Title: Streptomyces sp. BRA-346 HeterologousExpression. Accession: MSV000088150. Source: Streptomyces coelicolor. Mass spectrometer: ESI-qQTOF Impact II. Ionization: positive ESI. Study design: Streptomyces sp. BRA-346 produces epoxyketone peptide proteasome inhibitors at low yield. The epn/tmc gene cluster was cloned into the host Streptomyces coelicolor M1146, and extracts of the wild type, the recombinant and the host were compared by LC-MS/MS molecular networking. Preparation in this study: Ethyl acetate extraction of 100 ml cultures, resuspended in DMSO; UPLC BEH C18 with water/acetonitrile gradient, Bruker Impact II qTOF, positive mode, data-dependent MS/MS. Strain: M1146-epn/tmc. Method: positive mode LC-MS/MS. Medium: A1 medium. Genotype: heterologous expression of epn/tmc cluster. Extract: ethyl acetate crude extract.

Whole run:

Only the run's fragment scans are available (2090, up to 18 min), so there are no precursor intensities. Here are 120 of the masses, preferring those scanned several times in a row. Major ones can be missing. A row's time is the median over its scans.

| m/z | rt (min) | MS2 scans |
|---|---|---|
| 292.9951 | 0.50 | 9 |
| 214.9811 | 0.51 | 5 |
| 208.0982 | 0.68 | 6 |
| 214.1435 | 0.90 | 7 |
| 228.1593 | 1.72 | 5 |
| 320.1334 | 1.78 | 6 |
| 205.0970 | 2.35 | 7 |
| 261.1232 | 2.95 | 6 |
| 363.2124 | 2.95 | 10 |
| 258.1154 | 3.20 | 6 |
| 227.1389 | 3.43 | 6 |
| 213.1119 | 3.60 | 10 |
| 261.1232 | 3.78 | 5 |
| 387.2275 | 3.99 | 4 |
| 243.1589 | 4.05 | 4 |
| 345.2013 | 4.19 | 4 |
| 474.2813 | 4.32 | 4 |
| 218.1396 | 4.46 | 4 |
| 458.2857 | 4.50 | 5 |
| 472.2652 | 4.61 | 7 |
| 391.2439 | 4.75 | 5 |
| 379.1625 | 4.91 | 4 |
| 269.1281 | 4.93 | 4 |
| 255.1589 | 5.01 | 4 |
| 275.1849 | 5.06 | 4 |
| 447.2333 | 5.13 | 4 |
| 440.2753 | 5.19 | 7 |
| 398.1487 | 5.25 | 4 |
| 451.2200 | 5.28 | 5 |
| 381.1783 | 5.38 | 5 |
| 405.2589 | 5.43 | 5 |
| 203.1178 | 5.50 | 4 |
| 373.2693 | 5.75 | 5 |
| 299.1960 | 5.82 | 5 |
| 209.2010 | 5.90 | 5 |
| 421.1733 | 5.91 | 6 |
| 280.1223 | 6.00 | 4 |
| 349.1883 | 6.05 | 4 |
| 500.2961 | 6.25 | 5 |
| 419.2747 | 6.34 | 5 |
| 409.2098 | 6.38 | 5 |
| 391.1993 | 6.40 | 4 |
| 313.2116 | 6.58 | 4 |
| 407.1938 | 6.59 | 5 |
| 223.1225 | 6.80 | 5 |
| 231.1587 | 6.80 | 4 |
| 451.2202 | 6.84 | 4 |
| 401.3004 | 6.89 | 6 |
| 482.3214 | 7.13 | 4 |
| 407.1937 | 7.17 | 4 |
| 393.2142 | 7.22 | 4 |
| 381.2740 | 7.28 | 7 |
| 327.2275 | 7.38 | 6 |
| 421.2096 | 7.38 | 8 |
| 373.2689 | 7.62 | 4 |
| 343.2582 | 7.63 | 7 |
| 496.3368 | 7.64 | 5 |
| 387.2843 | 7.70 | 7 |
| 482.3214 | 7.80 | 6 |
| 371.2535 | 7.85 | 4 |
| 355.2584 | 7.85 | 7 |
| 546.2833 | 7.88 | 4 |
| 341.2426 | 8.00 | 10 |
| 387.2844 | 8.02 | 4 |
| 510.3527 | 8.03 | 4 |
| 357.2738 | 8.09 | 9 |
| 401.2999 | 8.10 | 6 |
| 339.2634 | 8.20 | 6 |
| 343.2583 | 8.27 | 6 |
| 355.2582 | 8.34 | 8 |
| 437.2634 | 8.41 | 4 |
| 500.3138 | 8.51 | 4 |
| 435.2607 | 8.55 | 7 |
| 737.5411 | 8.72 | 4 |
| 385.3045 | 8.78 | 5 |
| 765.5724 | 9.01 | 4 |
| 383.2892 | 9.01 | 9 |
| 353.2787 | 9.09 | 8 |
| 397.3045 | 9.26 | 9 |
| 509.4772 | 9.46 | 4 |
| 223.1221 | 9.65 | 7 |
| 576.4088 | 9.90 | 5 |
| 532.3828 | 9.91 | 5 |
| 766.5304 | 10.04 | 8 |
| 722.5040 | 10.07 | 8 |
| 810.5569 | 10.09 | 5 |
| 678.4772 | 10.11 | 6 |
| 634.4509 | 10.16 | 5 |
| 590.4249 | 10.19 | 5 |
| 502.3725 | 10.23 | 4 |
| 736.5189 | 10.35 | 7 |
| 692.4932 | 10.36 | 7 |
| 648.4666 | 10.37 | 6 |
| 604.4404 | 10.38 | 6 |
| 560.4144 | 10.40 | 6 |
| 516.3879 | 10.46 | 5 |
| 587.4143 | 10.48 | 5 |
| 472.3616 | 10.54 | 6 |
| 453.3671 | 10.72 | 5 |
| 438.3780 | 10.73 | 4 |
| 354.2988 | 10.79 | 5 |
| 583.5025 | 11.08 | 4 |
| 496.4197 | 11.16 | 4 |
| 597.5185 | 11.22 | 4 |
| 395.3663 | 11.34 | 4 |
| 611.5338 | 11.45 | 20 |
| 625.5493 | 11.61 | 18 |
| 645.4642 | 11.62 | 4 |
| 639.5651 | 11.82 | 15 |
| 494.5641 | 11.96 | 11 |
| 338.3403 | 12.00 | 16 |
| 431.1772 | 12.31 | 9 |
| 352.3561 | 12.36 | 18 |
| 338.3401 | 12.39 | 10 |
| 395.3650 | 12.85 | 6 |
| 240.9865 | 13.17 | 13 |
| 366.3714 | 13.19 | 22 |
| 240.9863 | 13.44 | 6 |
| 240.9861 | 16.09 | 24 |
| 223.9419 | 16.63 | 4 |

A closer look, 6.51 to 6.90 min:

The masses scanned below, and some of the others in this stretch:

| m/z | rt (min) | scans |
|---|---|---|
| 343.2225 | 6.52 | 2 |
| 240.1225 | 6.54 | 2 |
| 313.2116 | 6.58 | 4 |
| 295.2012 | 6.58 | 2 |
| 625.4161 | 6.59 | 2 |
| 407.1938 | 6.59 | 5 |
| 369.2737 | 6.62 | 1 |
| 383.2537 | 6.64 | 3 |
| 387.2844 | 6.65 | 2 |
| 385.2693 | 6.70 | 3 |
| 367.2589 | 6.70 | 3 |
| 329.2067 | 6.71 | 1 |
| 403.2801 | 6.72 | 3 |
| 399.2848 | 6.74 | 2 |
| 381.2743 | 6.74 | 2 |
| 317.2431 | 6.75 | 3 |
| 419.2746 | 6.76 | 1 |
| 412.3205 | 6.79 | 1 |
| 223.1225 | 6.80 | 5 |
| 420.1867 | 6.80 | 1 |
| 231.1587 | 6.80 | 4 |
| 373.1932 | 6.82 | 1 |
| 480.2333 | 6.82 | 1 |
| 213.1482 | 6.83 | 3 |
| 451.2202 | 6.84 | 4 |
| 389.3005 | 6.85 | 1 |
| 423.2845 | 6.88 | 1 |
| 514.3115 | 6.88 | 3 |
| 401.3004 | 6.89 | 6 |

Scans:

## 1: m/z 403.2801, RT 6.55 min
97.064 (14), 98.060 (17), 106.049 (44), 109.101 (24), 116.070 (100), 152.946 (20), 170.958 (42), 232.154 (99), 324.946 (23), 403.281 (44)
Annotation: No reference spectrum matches. Ranked ion formulas (unconfirmed): C20H39N2O6+, score 0.14. Small ions: 116.070 C5H10NO2+, 106.049 C3H8NO3+.

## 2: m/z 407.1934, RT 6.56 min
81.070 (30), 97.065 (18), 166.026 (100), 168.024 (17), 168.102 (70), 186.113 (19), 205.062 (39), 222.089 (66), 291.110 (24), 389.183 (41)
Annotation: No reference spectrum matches. Ranked ion formulas (unconfirmed): C21H28FN2O5+, score 0.35; C19H27N4O6+, score 0.09. Losses from the precursor: H2O to 389.183. Small ions: 81.070 C6H9+.

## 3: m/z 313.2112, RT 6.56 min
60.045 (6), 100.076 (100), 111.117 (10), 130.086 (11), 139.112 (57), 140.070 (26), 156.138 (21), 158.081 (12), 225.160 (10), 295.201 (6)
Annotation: The ion is C16H29N2O4+.
Peak assignments: 60.045 = C2H6NO+; 100.076 = C5H10NO+; 111.117 = C8H15+; 130.086 = C6H12NO2+ (C10H17NO2 lost); 139.112 = C9H15O+ (C7H14N2O3 lost); 140.070 = C7H10NO2+ (C9H19NO2 lost); 156.138 = C9H18NO+ (C7H11NO3 lost); 158.081 = C7H12NO3+ (C9H17NO lost); 225.160 = C12H21N2O2+ (C4H8O2 lost); 295.201 = C16H27N2O3+ (H2O lost)

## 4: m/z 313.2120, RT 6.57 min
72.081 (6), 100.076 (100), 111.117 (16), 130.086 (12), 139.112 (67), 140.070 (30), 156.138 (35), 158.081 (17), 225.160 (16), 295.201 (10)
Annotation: The ion is C16H29N2O4+.
Peak assignments: 72.081 = C4H10N+; 100.076 = C5H10NO+; 111.117 = C8H15+; 130.086 = C6H12NO2+ (C10H17NO2 lost); 139.112 = C9H15O+ (C7H14N2O3 lost); 140.070 = C7H10NO2+ (C9H19NO2 lost); 156.138 = C9H18NO+ (C7H11NO3 lost); 158.081 = C7H12NO3+ (C9H17NO lost); 225.160 = C12H21N2O2+ (C4H8O2 lost); 295.201 = C16H27N2O3+ (H2O lost)

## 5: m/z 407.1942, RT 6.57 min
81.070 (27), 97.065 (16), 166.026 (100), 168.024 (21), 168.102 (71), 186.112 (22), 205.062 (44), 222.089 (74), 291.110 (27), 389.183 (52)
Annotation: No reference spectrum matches. No confident formula. Losses from the precursor: H2O to 389.183. Small ions: 81.070 C6H9+.

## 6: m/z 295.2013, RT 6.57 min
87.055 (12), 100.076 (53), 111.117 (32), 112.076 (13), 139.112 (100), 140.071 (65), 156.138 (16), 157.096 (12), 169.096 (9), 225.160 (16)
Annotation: The ion is C16H27N2O3+. This ion alone may not settle the call.
Peak assignments: 87.055 = C3H7N2O+; 100.076 = C5H10NO+ (C11H17NO2 lost); 111.117 = C8H15+ (C8H12N2O3 lost); 112.076 = C6H10NO+ (C10H17NO2 lost); 139.112 = C9H15O+ (C7H12N2O2 lost); 140.071 = C7H10NO2+ (C9H17NO lost); 156.138 = C9H18NO+ (C7H9NO2 lost); 157.096 = C7H13N2O2+ (C9H14O lost); 169.096 = C8H13N2O2+ (C8H14O lost); 225.160 = C12H21N2O2+ (C4H6O lost)

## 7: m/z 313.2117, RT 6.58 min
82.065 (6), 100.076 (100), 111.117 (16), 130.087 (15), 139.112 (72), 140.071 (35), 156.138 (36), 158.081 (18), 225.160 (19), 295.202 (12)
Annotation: The ion is C16H29N2O4+.
Peak assignments: 82.065 = C5H8N+; 100.076 = C5H10NO+; 111.117 = C8H15+; 130.087 = C6H12NO2+ (C10H17NO2 lost); 139.112 = C9H15O+ (C7H14N2O3 lost); 140.071 = C7H10NO2+ (C9H19NO2 lost); 156.138 = C9H18NO+ (C7H11NO3 lost); 158.081 = C7H12NO3+ (C9H17NO lost); 225.160 = C12H21N2O2+ (C4H8O2 lost); 295.202 = C16H27N2O3+ (H2O lost)

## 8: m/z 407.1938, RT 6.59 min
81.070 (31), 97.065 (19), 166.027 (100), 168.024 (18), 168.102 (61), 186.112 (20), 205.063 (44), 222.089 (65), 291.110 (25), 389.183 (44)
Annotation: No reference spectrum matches. Ranked ion formulas (unconfirmed): C21H28FN2O5+, score 0.35. Losses from the precursor: H2O to 389.183. Small ions: 81.070 C6H9+.

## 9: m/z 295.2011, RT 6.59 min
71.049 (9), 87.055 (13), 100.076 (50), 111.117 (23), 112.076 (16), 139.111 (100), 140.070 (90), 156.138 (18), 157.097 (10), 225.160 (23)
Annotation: The ion is C16H27N2O3+. This ion alone may not settle the call.
Peak assignments: 71.049 = C4H7O+; 87.055 = C3H7N2O+; 100.076 = C5H10NO+ (C11H17NO2 lost); 111.117 = C8H15+ (C8H12N2O3 lost); 112.076 = C6H10NO+ (C10H17NO2 lost); 139.111 = C9H15O+ (C7H12N2O2 lost); 140.070 = C7H10NO2+ (C9H17NO lost); 156.138 = C9H18NO+ (C7H9NO2 lost); 157.097 = C7H13N2O2+ (C9H14O lost); 225.160 = C12H21N2O2+ (C4H6O lost)

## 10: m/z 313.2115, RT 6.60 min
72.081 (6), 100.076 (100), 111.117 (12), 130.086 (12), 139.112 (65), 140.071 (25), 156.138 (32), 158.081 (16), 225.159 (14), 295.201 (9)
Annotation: The ion is C16H29N2O4+.
Peak assignments: 72.081 = C4H10N+; 100.076 = C5H10NO+; 111.117 = C8H15+; 130.086 = C6H12NO2+ (C10H17NO2 lost); 139.112 = C9H15O+ (C7H14N2O3 lost); 140.071 = C7H10NO2+ (C9H19NO2 lost); 156.138 = C9H18NO+ (C7H11NO3 lost); 158.081 = C7H12NO3+ (C9H17NO lost); 225.159 = C12H21N2O2+ (C4H8O2 lost); 295.201 = C16H27N2O3+ (H2O lost)

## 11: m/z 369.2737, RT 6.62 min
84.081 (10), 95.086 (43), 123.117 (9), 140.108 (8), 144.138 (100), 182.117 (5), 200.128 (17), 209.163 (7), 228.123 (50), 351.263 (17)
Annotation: The ion is C20H37N2O4+. Class: Carboxylic acids and derivatives.
Peak assignments: 84.081 = C5H10N+; 95.086 = C7H11+; 123.117 = C9H15+; 140.108 = C8H14NO+; 144.138 = C8H18NO+; 182.117 = C10H16NO2+ (C10H21NO2 lost); 200.128 = C10H18NO3+ (C10H19NO lost); 209.163 = C12H21N2O+ (C8H16O3 lost); 228.123 = C11H18NO4+ (C9H19N lost); 351.263 = C20H35N2O3+ (H2O lost)

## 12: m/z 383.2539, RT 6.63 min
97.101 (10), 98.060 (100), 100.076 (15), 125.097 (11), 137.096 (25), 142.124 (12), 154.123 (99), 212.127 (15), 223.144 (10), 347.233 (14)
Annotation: C20H35N2O5+; most likely C20H34N2O5 as [M+H]+. No structure assigned. Class: Carboxylic acids and derivatives.
Peak assignments: 97.101 = C7H13+; 98.060 = C5H8NO+; 100.076 = C5H10NO+; 125.097 = C8H13O+; 137.096 = C9H13O+; 142.124 = C8H16NO+; 154.123 = C9H16NO+; 212.127 = C11H18NO3+ (C9H17NO2 lost); 223.144 = C12H19N2O2+ (C8H16O3 lost); 347.233 = C20H31N2O3+ (2 H2O lost)
Possible structures for C20H34N2O5 [M+H]+ (probability): CC(C)CC(NC(=O)C(CO)NC(=O)CC1CCCCC1)C(=O)C1(C)CO1 (in silico) (0.15); not listed (0.85)

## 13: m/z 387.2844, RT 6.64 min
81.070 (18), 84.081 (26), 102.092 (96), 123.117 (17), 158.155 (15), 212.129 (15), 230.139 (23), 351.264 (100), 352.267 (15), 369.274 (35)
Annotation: C20H39N2O5+; most likely C20H38N2O5 as [M+H]+. No structure assigned.
Peak assignments: 81.070 = C6H9+; 84.081 = C5H10N+; 102.092 = C5H12NO+; 123.117 = C9H15+; 158.155 = C9H20NO+; 212.129 = C11H18NO3+ (C9H21NO2 lost); 230.139 = C11H20NO4+ (C9H19NO lost); 351.264 = C20H35N2O3+ (2 H2O lost); 369.274 = C20H37N2O4+ (H2O lost)

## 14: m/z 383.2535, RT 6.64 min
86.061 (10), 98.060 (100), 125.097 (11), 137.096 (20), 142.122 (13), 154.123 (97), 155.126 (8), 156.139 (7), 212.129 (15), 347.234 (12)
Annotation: C20H35N2O5+; most likely C20H34N2O5 as [M+H]+. No structure assigned. Class: Carboxylic acids and derivatives.
Peak assignments: 86.061 = C4H8NO+; 98.060 = C5H8NO+; 125.097 = C8H13O+; 137.096 = C9H13O+; 142.122 = C8H16NO+; 154.123 = C9H16NO+; 156.139 = C9H18NO+; 212.129 = C11H18NO3+ (C9H17NO2 lost); 347.234 = C20H31N2O3+ (2 H2O lost)
Possible structures for C20H34N2O5 [M+H]+ (probability): CC(C)CC(NC(=O)C(CO)NC(=O)CC1CCCCC1)C(=O)C1(C)CO1 (in silico) (0.15); not listed (0.85)

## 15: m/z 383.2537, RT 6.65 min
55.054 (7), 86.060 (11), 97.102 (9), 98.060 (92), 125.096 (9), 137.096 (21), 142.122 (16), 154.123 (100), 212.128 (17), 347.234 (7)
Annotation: C20H35N2O5+; most likely C20H34N2O5 as [M+H]+. No structure assigned. Class: Carboxylic acids and derivatives.
Peak assignments: 55.054 = C4H7+; 86.060 = C4H8NO+; 97.102 = C7H13+; 98.060 = C5H8NO+; 125.096 = C8H13O+; 137.096 = C9H13O+; 142.122 = C8H16NO+; 154.123 = C9H16NO+; 212.128 = C11H18NO3+ (C9H17NO2 lost); 347.234 = C20H31N2O3+ (2 H2O lost)
Possible structures for C20H34N2O5 [M+H]+ (probability): CC(C)CC(NC(=O)C(CO)NC(=O)CC1CCCCC1)C(=O)C1(C)CO1 (in silico) (0.15); not listed (0.85)

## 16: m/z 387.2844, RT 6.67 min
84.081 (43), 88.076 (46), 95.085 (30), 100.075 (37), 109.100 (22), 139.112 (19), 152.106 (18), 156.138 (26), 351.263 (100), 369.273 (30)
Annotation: Tentative composition C20H39N2O5+.
Peak assignments: 84.081 = C5H10N+; 88.076 = C4H10NO+; 95.085 = C7H11+; 100.075 = C5H10NO+; 109.100 = C8H13+; 139.112 = C9H15O+; 152.106 = C9H14NO+; 156.138 = C9H18NO+; 351.263 = C20H35N2O3+ (2 H2O lost); 369.273 = C20H37N2O4+ (H2O lost)

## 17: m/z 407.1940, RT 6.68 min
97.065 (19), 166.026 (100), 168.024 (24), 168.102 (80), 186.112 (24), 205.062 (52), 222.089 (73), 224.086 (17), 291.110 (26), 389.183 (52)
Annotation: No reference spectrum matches. Ranked ion formulas (unconfirmed): C19H27N4O6+, score 0.10. Losses from the precursor: H2O to 389.183.

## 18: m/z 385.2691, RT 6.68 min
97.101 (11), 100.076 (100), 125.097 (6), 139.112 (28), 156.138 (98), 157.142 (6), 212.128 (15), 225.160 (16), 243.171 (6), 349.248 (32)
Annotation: The ion is C20H37N2O5+.
Peak assignments: 97.101 = C7H13+; 100.076 = C5H10NO+; 125.097 = C8H13O+; 139.112 = C9H15O+; 156.138 = C9H18NO+; 212.128 = C11H18NO3+ (C9H19NO2 lost); 225.160 = C12H21N2O2+ (C8H16O3 lost); 243.171 = C12H23N2O3+ (C8H14O2 lost); 349.248 = C20H33N2O3+ (2 H2O lost)

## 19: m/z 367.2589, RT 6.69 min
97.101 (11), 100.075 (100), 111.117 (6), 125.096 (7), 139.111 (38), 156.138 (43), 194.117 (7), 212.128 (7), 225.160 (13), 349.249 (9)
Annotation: Tentative composition C20H35N2O4+.
Peak assignments: 97.101 = C7H13+; 100.075 = C5H10NO+; 111.117 = C8H15+; 125.096 = C8H13O+; 139.111 = C9H15O+; 156.138 = C9H18NO+; 194.117 = C11H16NO2+ (C9H19NO2 lost); 212.128 = C11H18NO3+ (C9H17NO lost); 225.160 = C12H21N2O2+ (C8H14O2 lost); 349.249 = C20H33N2O3+ (H2O lost)

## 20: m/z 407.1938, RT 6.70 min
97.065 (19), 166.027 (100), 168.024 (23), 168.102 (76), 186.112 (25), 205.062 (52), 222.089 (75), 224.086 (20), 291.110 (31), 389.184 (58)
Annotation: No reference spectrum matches. Ranked ion formulas (unconfirmed): C21H28FN2O5+, score 0.35. Losses from the precursor: H2O to 389.184.

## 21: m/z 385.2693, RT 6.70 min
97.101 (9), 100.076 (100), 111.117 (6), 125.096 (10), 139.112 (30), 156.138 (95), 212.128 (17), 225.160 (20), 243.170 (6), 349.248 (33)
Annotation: The ion is C20H37N2O5+.
Peak assignments: 97.101 = C7H13+; 100.076 = C5H10NO+; 111.117 = C8H15+; 125.096 = C8H13O+; 139.112 = C9H15O+; 156.138 = C9H18NO+; 212.128 = C11H18NO3+ (C9H19NO2 lost); 225.160 = C12H21N2O2+ (C8H16O3 lost); 243.170 = C12H23N2O3+ (C8H14O2 lost); 349.248 = C20H33N2O3+ (2 H2O lost)

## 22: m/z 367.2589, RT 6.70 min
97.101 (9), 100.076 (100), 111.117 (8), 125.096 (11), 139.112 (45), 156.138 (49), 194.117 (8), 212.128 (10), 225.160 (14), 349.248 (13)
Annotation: Tentative composition C20H35N2O4+.
Peak assignments: 97.101 = C7H13+; 100.076 = C5H10NO+; 111.117 = C8H15+; 125.096 = C8H13O+; 139.112 = C9H15O+; 156.138 = C9H18NO+; 194.117 = C11H16NO2+ (C9H19NO2 lost); 212.128 = C11H18NO3+ (C9H17NO lost); 225.160 = C12H21N2O2+ (C8H14O2 lost); 349.248 = C20H33N2O3+ (H2O lost)

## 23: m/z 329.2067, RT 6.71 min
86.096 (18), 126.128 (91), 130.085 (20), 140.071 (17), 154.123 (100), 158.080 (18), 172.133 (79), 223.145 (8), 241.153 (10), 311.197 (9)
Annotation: Tentative composition C16H29N2O5+.
Peak assignments: 86.096 = C5H12N+; 126.128 = C8H16N+; 130.085 = C6H12NO2+ (C10H17NO3 lost); 140.071 = C7H10NO2+ (C9H19NO3 lost); 154.123 = C9H16NO+ (C7H13NO4 lost); 158.080 = C7H12NO3+ (C9H17NO2 lost); 172.133 = C9H18NO2+ (C7H11NO3 lost); 223.145 = C12H19N2O2+ (C4H10O3 lost); 241.153 = C12H21N2O3+ (C4H8O2 lost); 311.197 = C16H27N2O4+ (H2O lost)

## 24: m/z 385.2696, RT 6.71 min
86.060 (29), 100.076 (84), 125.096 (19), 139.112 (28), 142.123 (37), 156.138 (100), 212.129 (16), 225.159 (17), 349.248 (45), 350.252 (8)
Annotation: The ion is C20H37N2O5+.
Peak assignments: 86.060 = C4H8NO+; 100.076 = C5H10NO+; 125.096 = C8H13O+; 139.112 = C9H15O+; 142.123 = C8H16NO+; 156.138 = C9H18NO+; 212.129 = C11H18NO3+ (C9H19NO2 lost); 225.159 = C12H21N2O2+ (C8H16O3 lost); 349.248 = C20H33N2O3+ (2 H2O lost)

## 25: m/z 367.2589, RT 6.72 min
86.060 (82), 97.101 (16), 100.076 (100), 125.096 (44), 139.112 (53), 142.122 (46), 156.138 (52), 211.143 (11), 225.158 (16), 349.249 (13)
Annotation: Tentative composition C20H35N2O4+.
Peak assignments: 86.060 = C4H8NO+; 97.101 = C7H13+; 100.076 = C5H10NO+; 125.096 = C8H13O+; 139.112 = C9H15O+; 142.122 = C8H16NO+; 156.138 = C9H18NO+; 211.143 = C11H19N2O2+ (C9H16O2 lost); 225.158 = C12H21N2O2+ (C8H14O2 lost); 349.249 = C20H33N2O3+ (H2O lost)

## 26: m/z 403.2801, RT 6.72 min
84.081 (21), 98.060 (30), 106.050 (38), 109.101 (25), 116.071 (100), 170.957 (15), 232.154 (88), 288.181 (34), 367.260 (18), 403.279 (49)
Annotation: Tentative composition C20H39N2O6+. This ion alone may not settle the call.
Peak assignments: 84.081 = C5H10N+; 98.060 = C5H8NO+; 106.050 = C3H8NO3+; 109.101 = C8H13+; 116.071 = C5H10NO2+; 232.154 = C11H22NO4+ (C9H17NO2 lost); 288.181 = C14H26NO5+ (C6H13NO lost); 367.260 = C20H35N2O4+ (2 H2O lost); 403.279 = precursor

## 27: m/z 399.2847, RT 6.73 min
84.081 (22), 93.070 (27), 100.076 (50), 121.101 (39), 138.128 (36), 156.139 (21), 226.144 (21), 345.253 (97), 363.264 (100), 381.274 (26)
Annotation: C21H39N2O5+; most likely C21H38N2O5 as [M+H]+. No structure assigned.
Peak assignments: 84.081 = C5H10N+; 93.070 = C7H9+; 100.076 = C5H10NO+; 121.101 = C9H13+; 138.128 = C9H16N+; 156.139 = C9H18NO+; 226.144 = C12H20NO3+ (C9H19NO2 lost); 345.253 = C21H33N2O2+ (3 H2O lost); 363.264 = C21H35N2O3+ (2 H2O lost); 381.274 = C21H37N2O4+ (H2O lost)

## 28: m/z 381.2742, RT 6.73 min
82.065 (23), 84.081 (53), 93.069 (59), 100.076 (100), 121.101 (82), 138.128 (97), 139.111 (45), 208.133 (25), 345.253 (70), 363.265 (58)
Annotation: The ion is C21H37N2O4+.
Peak assignments: 82.065 = C5H8N+; 84.081 = C5H10N+; 93.069 = C7H9+; 100.076 = C5H10NO+; 121.101 = C9H13+; 138.128 = C9H16N+; 139.111 = C9H15O+; 208.133 = C12H18NO2+ (C9H19NO2 lost); 345.253 = C21H33N2O2+ (2 H2O lost); 363.265 = C21H35N2O3+ (H2O lost)

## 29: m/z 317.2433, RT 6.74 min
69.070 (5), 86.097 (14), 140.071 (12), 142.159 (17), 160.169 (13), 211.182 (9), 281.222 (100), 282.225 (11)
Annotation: C16H33N2O4+; most likely C16H32N2O4 as [M+H]+. No structure assigned.
Peak assignments: 69.070 = C5H9+; 86.097 = C5H12N+; 140.071 = C7H10NO2+; 142.159 = C9H20N+ (C7H13NO4 lost); 160.169 = C9H22NO+ (C7H11NO3 lost); 211.182 = C12H23N2O+ (C4H10O3 lost); 281.222 = C16H29N2O2+ (2 H2O lost)

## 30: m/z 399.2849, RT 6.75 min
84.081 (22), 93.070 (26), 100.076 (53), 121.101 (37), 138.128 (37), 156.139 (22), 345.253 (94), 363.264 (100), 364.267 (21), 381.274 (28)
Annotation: C21H39N2O5+; most likely C21H38N2O5 as [M+H]+. No structure assigned.
Peak assignments: 84.081 = C5H10N+; 93.070 = C7H9+; 100.076 = C5H10NO+; 121.101 = C9H13+; 138.128 = C9H16N+; 156.139 = C9H18NO+; 345.253 = C21H33N2O2+ (3 H2O lost); 363.264 = C21H35N2O3+ (2 H2O lost); 381.274 = C21H37N2O4+ (H2O lost)

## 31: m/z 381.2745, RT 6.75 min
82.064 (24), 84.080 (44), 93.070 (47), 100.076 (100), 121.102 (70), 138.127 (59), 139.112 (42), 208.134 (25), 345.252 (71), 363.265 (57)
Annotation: The ion is C21H37N2O4+.
Peak assignments: 82.064 = C5H8N+; 84.080 = C5H10N+; 93.070 = C7H9+; 100.076 = C5H10NO+; 121.102 = C9H13+; 138.127 = C9H16N+; 139.112 = C9H15O+; 208.134 = C12H18NO2+ (C9H19NO2 lost); 345.252 = C21H33N2O2+ (2 H2O lost); 363.265 = C21H35N2O3+ (H2O lost)

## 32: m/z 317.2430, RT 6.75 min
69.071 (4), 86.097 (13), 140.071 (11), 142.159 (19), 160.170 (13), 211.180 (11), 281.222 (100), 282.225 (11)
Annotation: C16H33N2O4+; most likely C16H32N2O4 as [M+H]+. No structure assigned. Class: Carboxylic acids and derivatives.
Peak assignments: 69.071 = C5H9+; 86.097 = C5H12N+; 140.071 = C7H10NO2+; 142.159 = C9H20N+ (C7H13NO4 lost); 160.170 = C9H22NO+ (C7H11NO3 lost); 211.180 = C12H23N2O+ (C4H10O3 lost); 281.222 = C16H29N2O2+ (2 H2O lost)

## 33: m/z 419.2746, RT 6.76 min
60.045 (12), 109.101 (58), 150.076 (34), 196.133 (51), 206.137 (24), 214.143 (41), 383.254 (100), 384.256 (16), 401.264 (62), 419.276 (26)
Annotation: Tentative composition C20H39N2O7+.
Peak assignments: 60.045 = C2H6NO+; 109.101 = C8H13+; 150.076 = C5H12NO4+; 196.133 = C11H18NO2+; 206.137 = C9H20NO4+; 214.143 = C11H20NO3+; 383.254 = C20H35N2O5+ (2 H2O lost); 401.264 = C20H37N2O6+ (H2O lost); 419.276 = precursor

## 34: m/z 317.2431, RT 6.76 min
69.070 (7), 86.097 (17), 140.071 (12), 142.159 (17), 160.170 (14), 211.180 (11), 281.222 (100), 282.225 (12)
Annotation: C16H33N2O4+; most likely C16H32N2O4 as [M+H]+. No structure assigned. Class: Carboxylic acids and derivatives.
Peak assignments: 69.070 = C5H9+; 86.097 = C5H12N+; 140.071 = C7H10NO2+; 142.159 = C9H20N+ (C7H13NO4 lost); 160.170 = C9H22NO+ (C7H11NO3 lost); 211.180 = C12H23N2O+ (C4H10O3 lost); 281.222 = C16H29N2O2+ (2 H2O lost)

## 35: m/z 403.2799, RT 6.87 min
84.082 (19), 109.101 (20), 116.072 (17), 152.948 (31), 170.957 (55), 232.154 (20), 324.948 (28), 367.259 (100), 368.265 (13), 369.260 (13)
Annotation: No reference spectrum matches. No confident formula. Losses from the precursor: 2 H2O to 367.259. Small ions: 109.101 C8H13+, 84.082 C5H10N+. Often a marker: 84.082 (lysine or pipecolate immonium); isomers are possible.

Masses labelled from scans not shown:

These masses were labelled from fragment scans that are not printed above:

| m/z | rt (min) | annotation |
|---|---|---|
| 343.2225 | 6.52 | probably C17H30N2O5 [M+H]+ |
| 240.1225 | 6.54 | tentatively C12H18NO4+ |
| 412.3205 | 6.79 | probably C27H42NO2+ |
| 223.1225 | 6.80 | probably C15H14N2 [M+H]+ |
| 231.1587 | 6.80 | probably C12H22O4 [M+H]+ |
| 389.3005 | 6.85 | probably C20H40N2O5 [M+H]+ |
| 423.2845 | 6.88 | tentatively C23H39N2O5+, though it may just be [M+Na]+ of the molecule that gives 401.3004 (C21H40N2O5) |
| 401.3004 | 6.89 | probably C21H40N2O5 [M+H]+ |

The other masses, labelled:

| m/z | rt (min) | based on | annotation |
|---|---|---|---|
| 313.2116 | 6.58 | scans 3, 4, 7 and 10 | C16H29N2O4+ |
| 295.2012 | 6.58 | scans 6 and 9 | probably C16H27N2O3+ |
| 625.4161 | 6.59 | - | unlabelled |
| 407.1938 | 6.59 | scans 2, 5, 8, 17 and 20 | unlabelled |
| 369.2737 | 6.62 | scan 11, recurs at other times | C20H37N2O4+ (perhaps background, or a peak's tail) |
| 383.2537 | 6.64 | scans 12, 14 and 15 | probably C20H34N2O5 [M+H]+ |
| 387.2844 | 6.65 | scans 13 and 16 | probably C20H38N2O5 [M+H]+ |
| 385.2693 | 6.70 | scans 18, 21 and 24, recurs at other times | C20H37N2O5+ (perhaps background, or a peak's tail) |
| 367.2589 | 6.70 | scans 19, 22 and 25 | tentatively C20H35N2O4+ |
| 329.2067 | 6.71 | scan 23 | tentatively C16H29N2O5+ |
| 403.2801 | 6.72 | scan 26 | tentatively C20H39N2O6+ |
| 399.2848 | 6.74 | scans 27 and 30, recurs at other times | probably C21H38N2O5 [M+H]+ (perhaps background, or a peak's tail) |
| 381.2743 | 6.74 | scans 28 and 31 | C21H37N2O4+ |
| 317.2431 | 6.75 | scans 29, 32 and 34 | probably C16H32N2O4 [M+H]+ |
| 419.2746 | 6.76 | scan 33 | tentatively C20H39N2O7+ |
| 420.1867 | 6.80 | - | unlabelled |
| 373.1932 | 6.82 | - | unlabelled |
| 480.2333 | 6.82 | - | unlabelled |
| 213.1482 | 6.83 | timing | probably [M+H-H2O]+ of the molecule that gives 231.1587 (C12H22O4) |
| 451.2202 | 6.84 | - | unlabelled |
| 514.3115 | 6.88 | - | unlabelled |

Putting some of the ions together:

- At 6.80 min, 2 masses probably come from one molecule, C12H22O4: 231.1587 [M+H]+ and 213.1482 [M+H-H2O]+.